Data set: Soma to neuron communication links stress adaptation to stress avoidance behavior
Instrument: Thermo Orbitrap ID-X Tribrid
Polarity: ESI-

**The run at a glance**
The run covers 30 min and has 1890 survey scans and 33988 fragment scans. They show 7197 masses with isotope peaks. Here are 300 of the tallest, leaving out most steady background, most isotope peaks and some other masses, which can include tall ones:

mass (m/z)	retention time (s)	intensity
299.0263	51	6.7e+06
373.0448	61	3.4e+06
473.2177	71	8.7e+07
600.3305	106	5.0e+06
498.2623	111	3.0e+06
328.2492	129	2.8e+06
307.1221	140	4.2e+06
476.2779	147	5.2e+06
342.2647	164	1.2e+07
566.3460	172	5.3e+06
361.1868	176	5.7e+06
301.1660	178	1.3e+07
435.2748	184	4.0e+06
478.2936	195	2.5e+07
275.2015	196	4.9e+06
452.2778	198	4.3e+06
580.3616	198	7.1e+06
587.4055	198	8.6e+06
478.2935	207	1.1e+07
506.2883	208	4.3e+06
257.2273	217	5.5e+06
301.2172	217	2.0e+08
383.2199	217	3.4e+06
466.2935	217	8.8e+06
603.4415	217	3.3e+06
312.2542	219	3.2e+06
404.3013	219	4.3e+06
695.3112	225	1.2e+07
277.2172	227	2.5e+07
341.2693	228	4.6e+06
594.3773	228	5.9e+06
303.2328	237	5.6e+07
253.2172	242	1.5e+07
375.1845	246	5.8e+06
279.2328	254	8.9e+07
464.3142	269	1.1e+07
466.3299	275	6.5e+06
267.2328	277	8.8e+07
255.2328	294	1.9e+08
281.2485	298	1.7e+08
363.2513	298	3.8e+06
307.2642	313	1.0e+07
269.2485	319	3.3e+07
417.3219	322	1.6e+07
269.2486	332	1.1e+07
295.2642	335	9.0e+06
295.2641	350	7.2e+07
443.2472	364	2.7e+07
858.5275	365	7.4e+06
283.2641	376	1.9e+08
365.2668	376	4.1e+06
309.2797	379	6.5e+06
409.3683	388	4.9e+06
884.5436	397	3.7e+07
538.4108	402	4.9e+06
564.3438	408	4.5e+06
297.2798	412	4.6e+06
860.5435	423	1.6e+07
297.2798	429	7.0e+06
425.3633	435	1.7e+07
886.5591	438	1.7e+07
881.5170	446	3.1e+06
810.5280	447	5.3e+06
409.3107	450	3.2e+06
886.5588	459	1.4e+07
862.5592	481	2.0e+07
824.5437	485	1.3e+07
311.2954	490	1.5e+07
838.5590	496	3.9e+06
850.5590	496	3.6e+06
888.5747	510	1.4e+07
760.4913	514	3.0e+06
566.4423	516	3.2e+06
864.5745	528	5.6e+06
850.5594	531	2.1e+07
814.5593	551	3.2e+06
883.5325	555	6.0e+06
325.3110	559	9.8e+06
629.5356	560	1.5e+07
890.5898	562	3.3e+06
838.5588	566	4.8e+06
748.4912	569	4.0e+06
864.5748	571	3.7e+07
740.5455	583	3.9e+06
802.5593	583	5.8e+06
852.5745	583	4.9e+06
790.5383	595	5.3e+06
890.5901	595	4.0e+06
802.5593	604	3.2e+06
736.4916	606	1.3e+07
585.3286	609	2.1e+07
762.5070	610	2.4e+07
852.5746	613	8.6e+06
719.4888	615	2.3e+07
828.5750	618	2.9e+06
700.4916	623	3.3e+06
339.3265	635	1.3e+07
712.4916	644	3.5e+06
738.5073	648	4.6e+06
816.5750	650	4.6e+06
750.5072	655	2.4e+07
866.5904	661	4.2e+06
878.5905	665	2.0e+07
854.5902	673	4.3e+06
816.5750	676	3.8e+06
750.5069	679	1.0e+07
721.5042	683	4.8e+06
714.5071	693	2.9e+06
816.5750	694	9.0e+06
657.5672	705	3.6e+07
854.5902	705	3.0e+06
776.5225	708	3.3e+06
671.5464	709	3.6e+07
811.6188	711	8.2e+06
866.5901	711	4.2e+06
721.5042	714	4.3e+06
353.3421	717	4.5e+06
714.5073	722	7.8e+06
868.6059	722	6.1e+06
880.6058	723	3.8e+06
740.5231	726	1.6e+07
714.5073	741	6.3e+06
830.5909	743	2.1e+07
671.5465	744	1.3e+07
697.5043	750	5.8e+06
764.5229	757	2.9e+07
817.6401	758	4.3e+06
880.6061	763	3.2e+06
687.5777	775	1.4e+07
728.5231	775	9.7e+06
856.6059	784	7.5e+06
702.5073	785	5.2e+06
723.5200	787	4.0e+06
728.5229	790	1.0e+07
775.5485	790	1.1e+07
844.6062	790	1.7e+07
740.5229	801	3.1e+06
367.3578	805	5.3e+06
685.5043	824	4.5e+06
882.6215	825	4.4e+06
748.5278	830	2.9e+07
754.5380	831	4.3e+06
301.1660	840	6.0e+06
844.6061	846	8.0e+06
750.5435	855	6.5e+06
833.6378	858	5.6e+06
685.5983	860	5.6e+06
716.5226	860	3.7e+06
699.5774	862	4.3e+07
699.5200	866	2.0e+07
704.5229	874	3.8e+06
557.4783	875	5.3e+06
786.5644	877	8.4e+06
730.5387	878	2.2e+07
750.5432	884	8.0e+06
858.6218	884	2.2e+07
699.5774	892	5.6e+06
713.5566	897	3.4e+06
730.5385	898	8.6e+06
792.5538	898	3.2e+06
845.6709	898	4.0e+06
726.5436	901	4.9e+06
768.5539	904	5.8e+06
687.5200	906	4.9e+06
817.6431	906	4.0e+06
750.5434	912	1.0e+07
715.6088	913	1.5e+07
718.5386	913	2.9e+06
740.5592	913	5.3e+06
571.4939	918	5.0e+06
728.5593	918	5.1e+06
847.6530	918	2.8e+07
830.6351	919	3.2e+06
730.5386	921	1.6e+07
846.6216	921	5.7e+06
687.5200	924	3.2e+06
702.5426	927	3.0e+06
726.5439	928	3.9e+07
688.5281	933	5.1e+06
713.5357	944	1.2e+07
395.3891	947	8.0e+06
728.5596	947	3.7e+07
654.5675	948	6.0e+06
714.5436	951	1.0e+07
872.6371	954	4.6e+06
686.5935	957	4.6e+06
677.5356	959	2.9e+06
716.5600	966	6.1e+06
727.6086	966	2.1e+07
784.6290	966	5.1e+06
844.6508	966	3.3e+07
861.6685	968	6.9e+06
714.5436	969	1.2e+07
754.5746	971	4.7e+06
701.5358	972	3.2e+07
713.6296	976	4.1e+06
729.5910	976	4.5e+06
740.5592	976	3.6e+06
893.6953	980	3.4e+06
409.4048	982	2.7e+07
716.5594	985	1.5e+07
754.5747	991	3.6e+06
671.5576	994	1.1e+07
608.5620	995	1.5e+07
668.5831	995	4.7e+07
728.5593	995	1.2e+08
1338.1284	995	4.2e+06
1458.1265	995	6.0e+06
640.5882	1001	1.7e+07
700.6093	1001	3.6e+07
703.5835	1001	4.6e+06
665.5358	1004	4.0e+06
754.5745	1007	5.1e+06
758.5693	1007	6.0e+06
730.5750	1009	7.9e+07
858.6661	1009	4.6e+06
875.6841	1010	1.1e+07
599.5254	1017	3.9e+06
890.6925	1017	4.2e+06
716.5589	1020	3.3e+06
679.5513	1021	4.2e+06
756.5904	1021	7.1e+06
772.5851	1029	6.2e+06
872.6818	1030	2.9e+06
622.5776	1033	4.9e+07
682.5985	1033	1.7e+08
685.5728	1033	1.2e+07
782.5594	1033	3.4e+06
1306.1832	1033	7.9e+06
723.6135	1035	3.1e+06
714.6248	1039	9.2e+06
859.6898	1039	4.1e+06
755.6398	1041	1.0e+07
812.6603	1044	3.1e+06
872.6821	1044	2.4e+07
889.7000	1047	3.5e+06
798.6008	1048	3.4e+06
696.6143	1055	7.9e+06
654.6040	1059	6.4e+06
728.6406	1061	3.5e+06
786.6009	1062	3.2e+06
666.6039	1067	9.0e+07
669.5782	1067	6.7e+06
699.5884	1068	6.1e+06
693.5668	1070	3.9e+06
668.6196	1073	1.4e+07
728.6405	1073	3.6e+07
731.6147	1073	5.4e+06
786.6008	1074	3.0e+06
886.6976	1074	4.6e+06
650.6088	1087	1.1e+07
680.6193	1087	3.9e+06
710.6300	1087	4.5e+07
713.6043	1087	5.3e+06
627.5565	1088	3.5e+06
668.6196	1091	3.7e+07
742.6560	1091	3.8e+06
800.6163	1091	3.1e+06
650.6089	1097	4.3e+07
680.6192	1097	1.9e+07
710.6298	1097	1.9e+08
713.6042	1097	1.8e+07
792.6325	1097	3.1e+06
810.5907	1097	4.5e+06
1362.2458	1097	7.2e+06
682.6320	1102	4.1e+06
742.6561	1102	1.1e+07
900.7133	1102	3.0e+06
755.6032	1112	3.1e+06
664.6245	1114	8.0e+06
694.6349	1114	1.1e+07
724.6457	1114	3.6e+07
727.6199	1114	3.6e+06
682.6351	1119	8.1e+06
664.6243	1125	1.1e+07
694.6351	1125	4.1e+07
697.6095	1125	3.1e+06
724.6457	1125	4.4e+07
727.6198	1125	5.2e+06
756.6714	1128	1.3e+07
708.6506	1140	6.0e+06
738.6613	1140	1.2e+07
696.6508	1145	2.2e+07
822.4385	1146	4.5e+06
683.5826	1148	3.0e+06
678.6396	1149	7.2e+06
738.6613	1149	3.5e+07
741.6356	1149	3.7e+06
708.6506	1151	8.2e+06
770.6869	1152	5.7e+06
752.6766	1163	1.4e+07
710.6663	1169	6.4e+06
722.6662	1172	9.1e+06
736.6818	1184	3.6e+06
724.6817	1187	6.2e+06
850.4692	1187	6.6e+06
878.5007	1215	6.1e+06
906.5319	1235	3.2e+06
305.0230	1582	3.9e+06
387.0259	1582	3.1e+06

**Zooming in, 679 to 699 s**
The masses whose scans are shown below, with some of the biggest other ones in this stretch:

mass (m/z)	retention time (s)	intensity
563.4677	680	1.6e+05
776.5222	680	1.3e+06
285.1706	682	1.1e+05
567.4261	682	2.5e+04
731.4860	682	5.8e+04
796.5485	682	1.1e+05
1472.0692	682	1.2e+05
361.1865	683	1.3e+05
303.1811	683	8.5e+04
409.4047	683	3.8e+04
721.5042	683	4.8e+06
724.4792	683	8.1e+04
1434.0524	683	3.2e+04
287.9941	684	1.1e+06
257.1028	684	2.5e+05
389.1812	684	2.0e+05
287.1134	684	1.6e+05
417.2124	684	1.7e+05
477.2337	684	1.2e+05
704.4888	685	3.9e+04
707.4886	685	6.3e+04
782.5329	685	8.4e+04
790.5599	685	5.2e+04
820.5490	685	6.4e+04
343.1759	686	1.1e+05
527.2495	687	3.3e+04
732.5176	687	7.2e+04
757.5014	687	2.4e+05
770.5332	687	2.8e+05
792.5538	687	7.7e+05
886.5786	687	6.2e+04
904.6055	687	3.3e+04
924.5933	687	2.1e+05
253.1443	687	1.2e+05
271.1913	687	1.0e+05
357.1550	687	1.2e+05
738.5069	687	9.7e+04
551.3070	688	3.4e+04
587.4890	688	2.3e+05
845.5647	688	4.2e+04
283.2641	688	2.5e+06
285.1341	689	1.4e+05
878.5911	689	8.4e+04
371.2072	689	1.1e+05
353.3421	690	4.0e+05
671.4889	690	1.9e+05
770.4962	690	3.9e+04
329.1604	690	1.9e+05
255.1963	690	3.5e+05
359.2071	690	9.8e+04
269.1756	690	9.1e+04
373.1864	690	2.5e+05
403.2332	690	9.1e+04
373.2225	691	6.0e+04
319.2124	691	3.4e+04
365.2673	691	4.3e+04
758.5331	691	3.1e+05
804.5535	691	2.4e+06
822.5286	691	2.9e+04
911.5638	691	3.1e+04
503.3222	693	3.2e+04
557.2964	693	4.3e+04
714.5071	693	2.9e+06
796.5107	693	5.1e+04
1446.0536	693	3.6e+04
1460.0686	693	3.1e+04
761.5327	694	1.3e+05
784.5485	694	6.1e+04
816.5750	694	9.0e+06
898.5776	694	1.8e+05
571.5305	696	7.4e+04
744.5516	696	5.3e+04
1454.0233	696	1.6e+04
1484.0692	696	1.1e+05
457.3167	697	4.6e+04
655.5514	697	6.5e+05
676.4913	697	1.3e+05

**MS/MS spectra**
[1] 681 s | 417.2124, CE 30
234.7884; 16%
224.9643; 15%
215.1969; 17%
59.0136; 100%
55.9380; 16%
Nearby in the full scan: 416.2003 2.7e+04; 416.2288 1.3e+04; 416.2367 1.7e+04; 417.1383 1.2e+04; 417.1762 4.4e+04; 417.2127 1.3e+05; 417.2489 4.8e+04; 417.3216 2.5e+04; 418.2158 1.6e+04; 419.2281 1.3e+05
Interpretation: Ion formula C20H33O9-; adduct and structure open. A better scan would help confirm this. Confidence 0.95. The spectrum may be mixed.
Annotated peaks:
59.0136 C2H3O2-

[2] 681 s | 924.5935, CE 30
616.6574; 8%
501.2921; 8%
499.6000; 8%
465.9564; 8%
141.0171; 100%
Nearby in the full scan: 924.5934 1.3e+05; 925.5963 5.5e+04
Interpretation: Best ion formula, uncertain: C50H87NO12P-. This ion alone may not settle the call. Much of the strong signal is not assigned to this ion.

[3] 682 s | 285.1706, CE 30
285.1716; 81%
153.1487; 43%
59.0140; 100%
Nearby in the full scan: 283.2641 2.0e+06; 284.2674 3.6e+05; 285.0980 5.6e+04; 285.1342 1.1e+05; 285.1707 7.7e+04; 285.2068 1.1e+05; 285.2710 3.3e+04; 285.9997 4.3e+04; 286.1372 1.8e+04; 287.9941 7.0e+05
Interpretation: Best ion formula, uncertain: C15H25O5-. A better scan would help confirm this. Confidence 0.88. The spectrum may be mixed.
Annotated peaks:
59.0140 C2H3O2-
285.1716 precursor

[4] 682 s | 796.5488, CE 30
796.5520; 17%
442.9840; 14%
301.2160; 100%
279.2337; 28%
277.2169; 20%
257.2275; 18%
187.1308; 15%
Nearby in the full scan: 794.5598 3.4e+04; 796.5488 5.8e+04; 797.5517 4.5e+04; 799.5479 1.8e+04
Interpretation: Best ion formula, uncertain: C44H79NO9P-.

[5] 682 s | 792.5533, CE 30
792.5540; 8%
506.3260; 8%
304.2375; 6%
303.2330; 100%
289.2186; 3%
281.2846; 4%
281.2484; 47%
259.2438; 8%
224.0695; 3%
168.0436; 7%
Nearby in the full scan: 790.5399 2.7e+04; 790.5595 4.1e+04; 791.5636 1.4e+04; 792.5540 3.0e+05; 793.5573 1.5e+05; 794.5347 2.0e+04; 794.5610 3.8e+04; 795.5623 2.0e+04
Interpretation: Likely formula C45H80NO8P ([M-H]-, ion C45H79NO8P-). Confidence 1.00. Class: Glycerophospholipids.
Possible structures for C45H80NO8P [M-H]- (probability):
PE-NMe2(18:1(9Z)/20:4(5Z,8Z,11Z,14Z)), CCCCCC=CCC=CCC=CCC=CCCCC(=O)OC(COC(=O)CCCCCCCC=CCCCCCCCC)COP(=O)(O)OCCN(C)C, p=0.24
PE-NMe2(20:4(5Z,8Z,11Z,14Z)/18:1(9Z)), CCCCCC=CCC=CCC=CCC=CCCCC(=O)OCC(COP(=O)(O)OCCN(C)C)OC(=O)CCCCCCCC=CCCCCCCCC, p=0.14
other, p=0.62
Annotated peaks:
168.0436 C4H11NO4P-
259.2438 C19H31-
281.2484 C18H33O2-
303.2330 C20H31O2-
506.3260 C25H49NO7P-
792.5540 precursor

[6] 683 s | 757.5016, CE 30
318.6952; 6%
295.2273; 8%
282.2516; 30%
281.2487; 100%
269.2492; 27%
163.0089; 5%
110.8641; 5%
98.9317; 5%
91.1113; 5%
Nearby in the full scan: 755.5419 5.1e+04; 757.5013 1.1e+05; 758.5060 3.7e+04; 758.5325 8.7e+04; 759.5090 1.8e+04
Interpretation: Likely formula C41H75O10P ([M-H]-, ion C41H74O10P-). Confidence 0.72. Class: Glycerophospholipids.
Annotated peaks:
269.2492 C17H33O2-
281.2487 C18H33O2-
295.2273 C18H31O3-

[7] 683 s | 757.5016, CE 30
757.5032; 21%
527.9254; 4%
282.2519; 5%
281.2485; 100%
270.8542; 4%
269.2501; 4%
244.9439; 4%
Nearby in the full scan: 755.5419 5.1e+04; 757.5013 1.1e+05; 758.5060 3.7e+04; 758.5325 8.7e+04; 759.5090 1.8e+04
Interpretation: Best ion formula, uncertain: C41H74O10P-. A better scan would help confirm this. Confidence 0.70.
Annotated peaks:
281.2485 C18H33O2-
757.5032 precursor

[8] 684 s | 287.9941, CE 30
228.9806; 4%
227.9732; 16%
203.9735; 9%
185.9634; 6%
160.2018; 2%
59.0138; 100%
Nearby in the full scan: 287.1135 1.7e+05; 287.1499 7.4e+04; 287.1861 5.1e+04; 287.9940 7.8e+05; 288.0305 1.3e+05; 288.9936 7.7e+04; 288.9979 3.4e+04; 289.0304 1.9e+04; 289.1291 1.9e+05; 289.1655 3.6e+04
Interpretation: Neutral losses: C2H4O2 to 227.9732. Candidate ion formulas, none certain: C8H8N3O5P2-, score 0.55; C6H11NO8PS-, score 0.23. The first would be C8H9N3O5P2 as [M-H]-. If C8H8N3O5P2-: assigned product ions: 227.9732 C6H4N3O3P2-, 203.9735 C4H4N3O3P2-, 59.0138 C2H3O2-. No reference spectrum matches.

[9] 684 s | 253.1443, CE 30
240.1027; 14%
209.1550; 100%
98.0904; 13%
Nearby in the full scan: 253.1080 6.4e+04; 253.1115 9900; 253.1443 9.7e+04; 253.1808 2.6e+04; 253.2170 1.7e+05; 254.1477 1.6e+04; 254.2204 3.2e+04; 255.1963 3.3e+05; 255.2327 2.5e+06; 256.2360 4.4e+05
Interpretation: Likely formula C14H22O4 ([M-H]-, ion C14H21O4-). Confidence 0.90.
Possible structures for C14H22O4 [M-H]- (probability):
C=C1C(=O)OC(CCCCCCCC)C1C(=O)O, p=0.26
4-methyl-2-octyl-5-oxo-2H-furan-3-carboxylic acid, CCCCCCCCC1OC(=O)C(C)=C1C(=O)O, p=0.03
other, p=0.71
Annotated peaks:
209.1550 C13H21O2-

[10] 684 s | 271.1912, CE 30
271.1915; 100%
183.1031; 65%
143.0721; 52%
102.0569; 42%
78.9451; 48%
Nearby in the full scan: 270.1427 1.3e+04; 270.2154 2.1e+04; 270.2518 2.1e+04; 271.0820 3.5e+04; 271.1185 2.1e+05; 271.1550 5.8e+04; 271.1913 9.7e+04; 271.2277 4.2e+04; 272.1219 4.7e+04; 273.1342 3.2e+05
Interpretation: Ion formula C15H27O4-; adduct and structure open. Confidence 0.96.
Annotated peaks:
143.0721 C7H11O3-
183.1031 C10H15O3-
271.1915 precursor

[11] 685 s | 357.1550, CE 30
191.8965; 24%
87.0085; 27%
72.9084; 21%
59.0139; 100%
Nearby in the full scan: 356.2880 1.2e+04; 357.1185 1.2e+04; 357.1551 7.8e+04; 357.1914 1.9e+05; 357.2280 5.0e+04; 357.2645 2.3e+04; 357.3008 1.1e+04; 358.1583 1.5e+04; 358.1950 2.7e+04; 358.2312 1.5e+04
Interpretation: Ion formula C17H25O8-; adduct and structure open. Confidence 0.91.
Annotated peaks:
59.0139 C2H3O2-
87.0085 C3H3O3-

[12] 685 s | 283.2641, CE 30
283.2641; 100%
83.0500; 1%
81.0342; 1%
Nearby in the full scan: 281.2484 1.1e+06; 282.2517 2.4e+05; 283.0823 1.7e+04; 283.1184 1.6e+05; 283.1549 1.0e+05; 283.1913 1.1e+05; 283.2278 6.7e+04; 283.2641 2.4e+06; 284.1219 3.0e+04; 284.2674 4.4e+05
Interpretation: Ion formula C18H35O2-; adduct and structure open. May be an in-source fragment. Confidence 0.98.
Annotated peaks:
81.0342 C5H5O-
83.0500 C5H7O-
283.2641 precursor

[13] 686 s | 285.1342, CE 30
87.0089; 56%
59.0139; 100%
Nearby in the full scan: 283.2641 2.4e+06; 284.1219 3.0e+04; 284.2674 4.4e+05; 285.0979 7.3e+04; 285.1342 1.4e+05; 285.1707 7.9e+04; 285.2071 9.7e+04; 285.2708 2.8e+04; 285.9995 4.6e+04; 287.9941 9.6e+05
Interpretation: Ion formula C14H21O6-; adduct and structure open. Confidence 0.98.
Annotated peaks:
59.0139 C2H3O2-
87.0089 C3H3O3-

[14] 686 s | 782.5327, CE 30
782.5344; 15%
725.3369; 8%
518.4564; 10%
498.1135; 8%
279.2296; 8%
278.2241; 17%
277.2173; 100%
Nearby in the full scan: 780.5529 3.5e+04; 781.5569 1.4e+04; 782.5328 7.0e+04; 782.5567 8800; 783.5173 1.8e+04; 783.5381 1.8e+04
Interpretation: Best ion formula, uncertain: C43H77NO9P-. Confidence 0.55.
Annotated peaks:
277.2173 C18H29O2-
278.2241 C18H30O2-•
518.4564 C33H60NO3-
782.5344 precursor

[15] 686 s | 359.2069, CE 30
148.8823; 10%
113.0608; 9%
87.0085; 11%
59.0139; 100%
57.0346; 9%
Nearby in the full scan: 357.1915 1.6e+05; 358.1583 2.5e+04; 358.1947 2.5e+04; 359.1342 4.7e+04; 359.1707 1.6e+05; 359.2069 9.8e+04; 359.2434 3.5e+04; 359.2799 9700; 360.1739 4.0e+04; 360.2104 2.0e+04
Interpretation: Ion formula C18H31O7-; adduct and structure open. Confidence 0.96.
Annotated peaks:
57.0346 C3H5O-
59.0139 C2H3O2-
87.0085 C3H3O3-
113.0608 C6H9O2-

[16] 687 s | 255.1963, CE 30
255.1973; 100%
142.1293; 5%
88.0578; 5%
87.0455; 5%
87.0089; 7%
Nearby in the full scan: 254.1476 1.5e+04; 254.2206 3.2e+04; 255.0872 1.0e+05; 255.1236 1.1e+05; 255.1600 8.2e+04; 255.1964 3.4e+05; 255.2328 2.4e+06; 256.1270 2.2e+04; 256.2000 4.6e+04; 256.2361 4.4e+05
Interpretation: Ion formula C15H27O3-; adduct and structure open. Confidence 0.96.
Annotated peaks:
87.0089 C3H3O3-
87.0455 C4H7O2-
255.1973 precursor

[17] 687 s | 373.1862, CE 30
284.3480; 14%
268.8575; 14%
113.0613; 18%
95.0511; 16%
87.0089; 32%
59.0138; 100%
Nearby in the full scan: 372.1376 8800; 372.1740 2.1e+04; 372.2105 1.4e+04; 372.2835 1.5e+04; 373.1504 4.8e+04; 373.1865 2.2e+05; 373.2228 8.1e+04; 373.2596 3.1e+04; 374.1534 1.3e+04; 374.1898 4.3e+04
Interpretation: Ion formula C18H29O8-; adduct and structure open. Confidence 0.98.
Annotated peaks:
59.0138 C2H3O2-
87.0089 C3H3O3-
95.0511 C6H7O-
113.0613 C6H9O2-

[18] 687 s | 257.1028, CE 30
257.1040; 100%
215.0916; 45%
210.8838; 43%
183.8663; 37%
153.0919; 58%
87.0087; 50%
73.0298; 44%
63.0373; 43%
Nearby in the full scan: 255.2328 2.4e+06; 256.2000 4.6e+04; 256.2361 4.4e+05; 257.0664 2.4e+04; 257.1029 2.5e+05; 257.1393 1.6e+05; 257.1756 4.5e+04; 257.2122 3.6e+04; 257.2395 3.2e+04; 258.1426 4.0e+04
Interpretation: Ion formula C12H17O6-; adduct and structure open. Confidence 0.93.
Annotated peaks:
73.0298 C3H5O2-
87.0087 C3H3O3-
153.0919 C9H13O2-
215.0916 C10H15O5-
257.1040 precursor

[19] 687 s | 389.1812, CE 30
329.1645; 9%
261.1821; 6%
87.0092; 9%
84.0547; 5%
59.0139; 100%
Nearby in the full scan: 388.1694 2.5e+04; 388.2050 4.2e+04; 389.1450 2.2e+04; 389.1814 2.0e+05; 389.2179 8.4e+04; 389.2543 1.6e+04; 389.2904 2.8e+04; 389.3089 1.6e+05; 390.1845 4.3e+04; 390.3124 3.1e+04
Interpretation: Ion formula C18H29O9-; adduct and structure open. Confidence 0.97.
Annotated peaks:
59.0139 C2H3O2-
87.0092 C3H3O3-

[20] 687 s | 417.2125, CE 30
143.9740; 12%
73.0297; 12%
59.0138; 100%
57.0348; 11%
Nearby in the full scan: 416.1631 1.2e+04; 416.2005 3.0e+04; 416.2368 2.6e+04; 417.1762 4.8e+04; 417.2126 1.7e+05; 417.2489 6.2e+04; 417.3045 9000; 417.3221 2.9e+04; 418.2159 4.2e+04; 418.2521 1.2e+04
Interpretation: Ion formula C20H33O9-; adduct and structure open. Confidence 0.98.
Annotated peaks:
57.0348 C3H5O-
59.0138 C2H3O2-
73.0297 C3H5O2-

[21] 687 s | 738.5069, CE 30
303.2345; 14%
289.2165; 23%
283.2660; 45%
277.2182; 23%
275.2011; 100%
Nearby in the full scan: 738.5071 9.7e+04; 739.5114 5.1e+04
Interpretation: Likely formula C41H74NO8P ([M-H]-, ion C41H73NO8P-). Confidence 1.00. Class: Glycerophospholipids.
Annotated peaks:
275.2011 C18H27O2-
277.2182 C18H29O2-
289.2165 C19H29O2-

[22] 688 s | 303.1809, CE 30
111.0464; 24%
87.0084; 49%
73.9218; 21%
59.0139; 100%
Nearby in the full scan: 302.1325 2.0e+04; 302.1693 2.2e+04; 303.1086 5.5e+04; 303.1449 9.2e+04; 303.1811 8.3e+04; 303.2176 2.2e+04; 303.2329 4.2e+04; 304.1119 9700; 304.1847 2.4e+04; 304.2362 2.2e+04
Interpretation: Ion formula C15H27O6-; adduct and structure open. Confidence 0.99.
Annotated peaks:
59.0139 C2H3O2-
87.0084 C3H3O3-

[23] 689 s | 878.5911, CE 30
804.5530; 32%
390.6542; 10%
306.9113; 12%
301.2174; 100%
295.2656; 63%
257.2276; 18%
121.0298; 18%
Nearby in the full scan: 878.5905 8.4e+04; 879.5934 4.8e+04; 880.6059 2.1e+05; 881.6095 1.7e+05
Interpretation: [M+CH3COO]- of PC 19:1_20:5, C47H82NO8P (rule-based lipid annotation). Double-bond positions are not determined.
Annotated peaks:
121.0298 C7H5O2-
257.2276 C19H29-
301.2174 C20H29O2-
804.5530 C46H79NO8P-

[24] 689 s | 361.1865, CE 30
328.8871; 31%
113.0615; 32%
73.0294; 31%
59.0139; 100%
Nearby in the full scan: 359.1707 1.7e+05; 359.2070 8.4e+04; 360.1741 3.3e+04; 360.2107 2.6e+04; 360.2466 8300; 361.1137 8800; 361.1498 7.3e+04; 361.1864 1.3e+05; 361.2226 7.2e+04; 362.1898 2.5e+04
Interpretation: Ion formula C17H29O8-; adduct and structure open. Confidence 0.99.
Annotated peaks:
59.0139 C2H3O2-
73.0294 C3H5O2-
113.0615 C6H9O2-

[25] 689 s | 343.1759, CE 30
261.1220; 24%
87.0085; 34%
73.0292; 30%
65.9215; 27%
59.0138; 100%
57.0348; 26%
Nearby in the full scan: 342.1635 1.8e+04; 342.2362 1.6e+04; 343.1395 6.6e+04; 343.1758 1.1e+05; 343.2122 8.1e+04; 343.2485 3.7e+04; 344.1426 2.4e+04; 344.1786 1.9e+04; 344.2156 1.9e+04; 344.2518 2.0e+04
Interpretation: Ion formula C17H27O7-; adduct and structure open. Confidence 0.99.
Annotated peaks:
57.0348 C3H5O-
59.0138 C2H3O2-
73.0292 C3H5O2-
87.0085 C3H3O3-

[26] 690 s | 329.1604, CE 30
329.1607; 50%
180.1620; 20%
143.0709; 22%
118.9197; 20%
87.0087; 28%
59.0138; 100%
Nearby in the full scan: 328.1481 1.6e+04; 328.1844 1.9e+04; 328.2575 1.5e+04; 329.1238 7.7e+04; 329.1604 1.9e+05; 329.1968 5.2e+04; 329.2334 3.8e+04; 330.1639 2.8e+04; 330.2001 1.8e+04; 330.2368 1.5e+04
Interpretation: Best ion formula, uncertain: C16H25O7-. Confidence 0.78.
Annotated peaks:
59.0138 C2H3O2-
87.0087 C3H3O3-
143.0709 C7H11O3-
329.1607 precursor

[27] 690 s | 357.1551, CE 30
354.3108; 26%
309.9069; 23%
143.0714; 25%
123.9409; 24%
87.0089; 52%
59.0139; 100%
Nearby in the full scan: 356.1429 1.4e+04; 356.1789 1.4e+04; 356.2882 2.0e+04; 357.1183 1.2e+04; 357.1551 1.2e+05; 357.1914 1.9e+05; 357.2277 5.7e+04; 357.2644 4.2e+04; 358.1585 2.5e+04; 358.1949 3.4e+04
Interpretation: Ion formula C17H25O8-; adduct and structure open. Confidence 0.96.
Annotated peaks:
59.0139 C2H3O2-
87.0089 C3H3O3-
143.0714 C7H11O3-

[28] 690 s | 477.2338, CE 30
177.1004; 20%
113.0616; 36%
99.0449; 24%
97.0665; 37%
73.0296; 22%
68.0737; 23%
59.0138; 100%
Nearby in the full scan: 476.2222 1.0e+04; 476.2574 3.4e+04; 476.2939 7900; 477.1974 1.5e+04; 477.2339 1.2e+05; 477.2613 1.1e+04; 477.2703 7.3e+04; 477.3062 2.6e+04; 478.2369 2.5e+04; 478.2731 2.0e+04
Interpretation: Ion formula C22H37O11-; adduct and structure open. Confidence 0.96.
Annotated peaks:
59.0138 C2H3O2-
73.0296 C3H5O2-
97.0665 C6H9O-
99.0449 C5H7O2-
113.0616 C6H9O2-

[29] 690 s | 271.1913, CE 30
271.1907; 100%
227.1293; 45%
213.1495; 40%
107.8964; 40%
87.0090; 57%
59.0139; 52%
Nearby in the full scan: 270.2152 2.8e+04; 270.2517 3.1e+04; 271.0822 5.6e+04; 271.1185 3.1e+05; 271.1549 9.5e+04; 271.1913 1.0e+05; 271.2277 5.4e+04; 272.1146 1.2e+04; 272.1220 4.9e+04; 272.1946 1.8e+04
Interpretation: Ion formula C15H27O4-; adduct and structure open. Confidence 0.99.
Annotated peaks:
59.0139 C2H3O2-
87.0090 C3H3O3-
213.1495 C12H21O3-
227.1293 C12H19O4-
271.1907 precursor

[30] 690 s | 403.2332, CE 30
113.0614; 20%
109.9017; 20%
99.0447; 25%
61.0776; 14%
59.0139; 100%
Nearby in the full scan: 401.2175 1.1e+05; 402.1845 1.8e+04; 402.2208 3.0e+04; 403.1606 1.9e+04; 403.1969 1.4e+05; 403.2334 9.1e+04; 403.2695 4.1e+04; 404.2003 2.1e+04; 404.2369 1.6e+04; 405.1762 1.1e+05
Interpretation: Ion formula C20H35O8-; adduct and structure open. Confidence 0.93.
Annotated peaks:
59.0139 C2H3O2-
99.0447 C5H7O2-
113.0614 C6H9O2-

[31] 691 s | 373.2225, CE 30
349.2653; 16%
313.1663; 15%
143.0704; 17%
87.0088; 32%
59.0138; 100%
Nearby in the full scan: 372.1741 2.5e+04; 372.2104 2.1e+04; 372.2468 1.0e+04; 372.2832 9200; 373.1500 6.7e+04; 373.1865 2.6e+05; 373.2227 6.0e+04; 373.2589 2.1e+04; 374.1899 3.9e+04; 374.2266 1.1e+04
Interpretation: Ion formula C19H33O7-; adduct and structure open. Confidence 0.91.
Annotated peaks:
59.0138 C2H3O2-
87.0088 C3H3O3-
143.0704 C7H11O3-
313.1663 C16H25O6-

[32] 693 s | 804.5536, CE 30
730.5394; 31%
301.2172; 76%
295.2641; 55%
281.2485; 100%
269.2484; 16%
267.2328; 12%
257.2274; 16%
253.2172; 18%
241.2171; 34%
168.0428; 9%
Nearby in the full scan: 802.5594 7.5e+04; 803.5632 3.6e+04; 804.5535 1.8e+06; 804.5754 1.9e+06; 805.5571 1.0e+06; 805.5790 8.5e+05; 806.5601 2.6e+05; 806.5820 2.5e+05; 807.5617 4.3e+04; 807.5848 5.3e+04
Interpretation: Likely formula C46H80NO8P ([M-H]-, ion C46H79NO8P-). Confidence 0.96. Class: Glycerophospholipids.
Annotated peaks:
168.0428 C4H11NO4P-
241.2171 C15H29O2-
253.2172 C16H29O2-
257.2274 C19H29-
267.2328 C17H31O2-
269.2484 C17H33O2-
281.2485 C18H33O2-
295.2641 C19H35O2-
301.2172 C20H29O2-

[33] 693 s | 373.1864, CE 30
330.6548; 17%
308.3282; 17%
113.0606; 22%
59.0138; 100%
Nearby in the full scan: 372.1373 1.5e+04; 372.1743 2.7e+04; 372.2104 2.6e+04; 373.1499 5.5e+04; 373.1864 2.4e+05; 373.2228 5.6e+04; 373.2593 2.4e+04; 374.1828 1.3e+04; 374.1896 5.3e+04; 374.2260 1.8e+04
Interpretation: Ion formula C18H29O8-; adduct and structure open. Confidence 0.90.
Annotated peaks:
59.0138 C2H3O2-
113.0606 C6H9O2-

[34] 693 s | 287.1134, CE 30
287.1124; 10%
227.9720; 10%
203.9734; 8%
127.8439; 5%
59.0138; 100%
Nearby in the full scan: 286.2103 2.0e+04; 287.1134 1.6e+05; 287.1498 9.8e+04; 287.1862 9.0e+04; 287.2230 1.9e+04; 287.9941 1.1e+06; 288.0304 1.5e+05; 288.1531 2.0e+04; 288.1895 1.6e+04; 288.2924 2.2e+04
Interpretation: Best ion formula, uncertain: C13H19O7-. Confidence 0.56. The spectrum may be mixed.
Annotated peaks:
59.0138 C2H3O2-
287.1124 precursor

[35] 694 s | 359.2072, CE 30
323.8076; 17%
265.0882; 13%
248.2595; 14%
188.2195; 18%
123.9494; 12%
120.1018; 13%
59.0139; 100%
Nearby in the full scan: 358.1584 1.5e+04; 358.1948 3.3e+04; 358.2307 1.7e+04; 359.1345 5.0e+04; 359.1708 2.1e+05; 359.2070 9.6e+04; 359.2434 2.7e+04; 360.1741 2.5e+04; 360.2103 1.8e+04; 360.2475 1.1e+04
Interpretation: Best ion formula, uncertain: C18H31O7-. Confidence 0.65. The spectrum may be mixed.
Annotated peaks:
59.0139 C2H3O2-

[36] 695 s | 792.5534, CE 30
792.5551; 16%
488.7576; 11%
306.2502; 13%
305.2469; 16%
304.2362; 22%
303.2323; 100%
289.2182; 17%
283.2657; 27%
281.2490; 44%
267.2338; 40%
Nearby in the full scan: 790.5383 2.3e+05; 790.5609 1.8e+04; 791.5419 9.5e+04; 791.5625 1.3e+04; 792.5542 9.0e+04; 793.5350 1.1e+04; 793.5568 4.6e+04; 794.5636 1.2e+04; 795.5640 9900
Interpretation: Likely formula C45H80NO8P ([M-H]-, ion C45H79NO8P-). Confidence 0.76. Class: Glycerophospholipids.
Annotated peaks:
267.2338 C17H31O2-
281.2490 C18H33O2-
303.2323 C20H31O2-
792.5551 precursor

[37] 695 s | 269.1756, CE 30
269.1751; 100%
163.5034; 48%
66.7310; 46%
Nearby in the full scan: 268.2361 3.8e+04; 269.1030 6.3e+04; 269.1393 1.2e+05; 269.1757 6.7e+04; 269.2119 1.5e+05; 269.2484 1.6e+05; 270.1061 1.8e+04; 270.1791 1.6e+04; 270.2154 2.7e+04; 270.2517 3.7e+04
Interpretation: Best ion formula, uncertain: C15H25O4-. A better scan would help confirm this. The spectrum may be mixed.

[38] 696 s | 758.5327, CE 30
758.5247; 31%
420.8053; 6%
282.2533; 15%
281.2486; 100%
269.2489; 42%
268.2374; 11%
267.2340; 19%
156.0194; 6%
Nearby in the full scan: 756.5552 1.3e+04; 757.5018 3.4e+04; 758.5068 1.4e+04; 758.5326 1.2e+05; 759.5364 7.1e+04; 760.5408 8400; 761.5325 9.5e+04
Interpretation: Best ion formula, uncertain: C41H77NO9P-. A better scan would help confirm this. Confidence 0.84.
Annotated peaks:
269.2489 C17H33O2-
281.2486 C18H33O2-

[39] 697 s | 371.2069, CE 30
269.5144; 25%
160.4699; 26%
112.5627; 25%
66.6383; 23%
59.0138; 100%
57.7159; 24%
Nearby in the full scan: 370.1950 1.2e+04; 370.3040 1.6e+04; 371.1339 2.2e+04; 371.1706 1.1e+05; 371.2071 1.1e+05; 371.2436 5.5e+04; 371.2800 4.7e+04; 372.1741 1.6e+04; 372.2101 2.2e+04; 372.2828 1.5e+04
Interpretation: Ion formula C19H31O7-; adduct and structure open. A better scan would help confirm this. Much of the strong signal is not assigned to this ion. The spectrum may be mixed.

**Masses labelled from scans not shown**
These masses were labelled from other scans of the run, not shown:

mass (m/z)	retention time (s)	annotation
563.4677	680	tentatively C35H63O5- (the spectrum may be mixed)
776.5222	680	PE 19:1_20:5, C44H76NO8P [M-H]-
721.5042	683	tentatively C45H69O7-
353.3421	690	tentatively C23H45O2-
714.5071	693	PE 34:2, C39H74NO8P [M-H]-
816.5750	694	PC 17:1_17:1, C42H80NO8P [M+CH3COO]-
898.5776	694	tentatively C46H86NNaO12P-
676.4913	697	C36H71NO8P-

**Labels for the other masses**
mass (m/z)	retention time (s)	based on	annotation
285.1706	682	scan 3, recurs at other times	tentatively C15H25O5- (the spectrum may be mixed) (perhaps background, or a peak's tail)
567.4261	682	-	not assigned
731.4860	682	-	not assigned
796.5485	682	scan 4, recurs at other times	tentatively C44H79NO9P- (perhaps background, or a peak's tail)
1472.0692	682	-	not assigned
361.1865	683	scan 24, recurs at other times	C17H29O8- (perhaps background, or a peak's tail)
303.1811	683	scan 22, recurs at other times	C15H27O6- (perhaps background, or a peak's tail)
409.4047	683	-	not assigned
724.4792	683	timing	probably [M+NO3]- of the molecule that gives 721.5042 (tentatively C43H66O5)
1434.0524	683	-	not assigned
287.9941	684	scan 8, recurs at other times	not assigned (perhaps background, or a peak's tail)
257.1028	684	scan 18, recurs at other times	C12H17O6- (perhaps background, or a peak's tail)
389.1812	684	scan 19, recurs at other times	C18H29O9- (perhaps background, or a peak's tail)
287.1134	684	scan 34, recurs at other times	tentatively C13H19O7- (the spectrum may be mixed) (perhaps background, or a peak's tail)
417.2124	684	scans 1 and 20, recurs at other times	probably C20H33O9- (the spectrum may be mixed) (perhaps background, or a peak's tail)
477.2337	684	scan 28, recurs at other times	C22H37O11- (perhaps background, or a peak's tail)
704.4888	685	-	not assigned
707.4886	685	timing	probably [M+HCOO]- of the molecule that gives 721.5042 (tentatively C43H66O5)
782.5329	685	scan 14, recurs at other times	tentatively C43H77NO9P- (perhaps background, or a peak's tail)
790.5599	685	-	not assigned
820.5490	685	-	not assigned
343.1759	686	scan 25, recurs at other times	C17H27O7- (perhaps background, or a peak's tail)
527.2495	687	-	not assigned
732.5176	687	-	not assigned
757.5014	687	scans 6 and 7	probably C41H75O10P [M-H]-
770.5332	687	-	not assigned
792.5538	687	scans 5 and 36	probably C45H80NO8P [M-H]-
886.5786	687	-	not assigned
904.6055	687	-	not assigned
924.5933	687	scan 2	tentatively C50H87NO12P- (the spectrum may be mixed)
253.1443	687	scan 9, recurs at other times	probably C14H22O4 [M-H]- (perhaps background, or a peak's tail)
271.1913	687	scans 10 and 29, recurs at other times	C15H27O4- (perhaps background, or a peak's tail)
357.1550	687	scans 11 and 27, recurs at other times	C17H25O8- (perhaps background, or a peak's tail)
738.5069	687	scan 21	probably C41H74NO8P [M-H]-
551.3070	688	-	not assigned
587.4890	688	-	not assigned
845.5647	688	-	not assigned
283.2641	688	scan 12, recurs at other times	C18H35O2- (perhaps background, or a peak's tail)
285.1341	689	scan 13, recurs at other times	C14H21O6- (perhaps background, or a peak's tail)
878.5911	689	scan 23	PC 19:1_20:5, C47H82NO8P [M+CH3COO]-
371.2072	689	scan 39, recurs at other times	probably C19H31O7- (the spectrum may be mixed) (perhaps background, or a peak's tail)
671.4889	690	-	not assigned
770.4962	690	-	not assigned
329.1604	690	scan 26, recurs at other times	tentatively C16H25O7- (perhaps background, or a peak's tail)
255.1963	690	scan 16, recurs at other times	C15H27O3- (perhaps background, or a peak's tail)
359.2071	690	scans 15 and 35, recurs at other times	C18H31O7- (perhaps background, or a peak's tail)
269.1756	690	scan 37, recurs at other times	tentatively C15H25O4- (the spectrum may be mixed) (perhaps background, or a peak's tail)
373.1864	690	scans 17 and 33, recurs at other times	C18H29O8- (perhaps background, or a peak's tail)
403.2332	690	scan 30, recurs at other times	C20H35O8- (perhaps background, or a peak's tail)
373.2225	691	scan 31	C19H33O7-
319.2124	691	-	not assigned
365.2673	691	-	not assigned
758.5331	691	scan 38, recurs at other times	tentatively C41H77NO9P- (perhaps background, or a peak's tail)
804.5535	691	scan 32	probably C46H80NO8P [M-H]-
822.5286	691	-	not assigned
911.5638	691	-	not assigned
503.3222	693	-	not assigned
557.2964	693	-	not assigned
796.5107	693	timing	probably [M-H+CH3COONa]- of the molecule that gives 714.5071 (PE 34:2)
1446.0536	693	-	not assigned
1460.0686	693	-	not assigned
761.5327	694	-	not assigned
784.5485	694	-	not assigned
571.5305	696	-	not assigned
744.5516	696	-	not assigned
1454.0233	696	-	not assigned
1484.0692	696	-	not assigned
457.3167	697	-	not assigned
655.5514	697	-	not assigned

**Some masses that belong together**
- At 683 s, 3 masses probably come from one molecule, C43H66O5: 721.5042 [M+CH3COO]-, 707.4886 [M+HCOO]- and 724.4792 [M+NO3]-.
- At 693 s, 2 masses probably come from one molecule, PE 34:2 (C39H74NO8P): 714.5071 [M-H]- and 796.5107 [M-H+CH3COONa]-.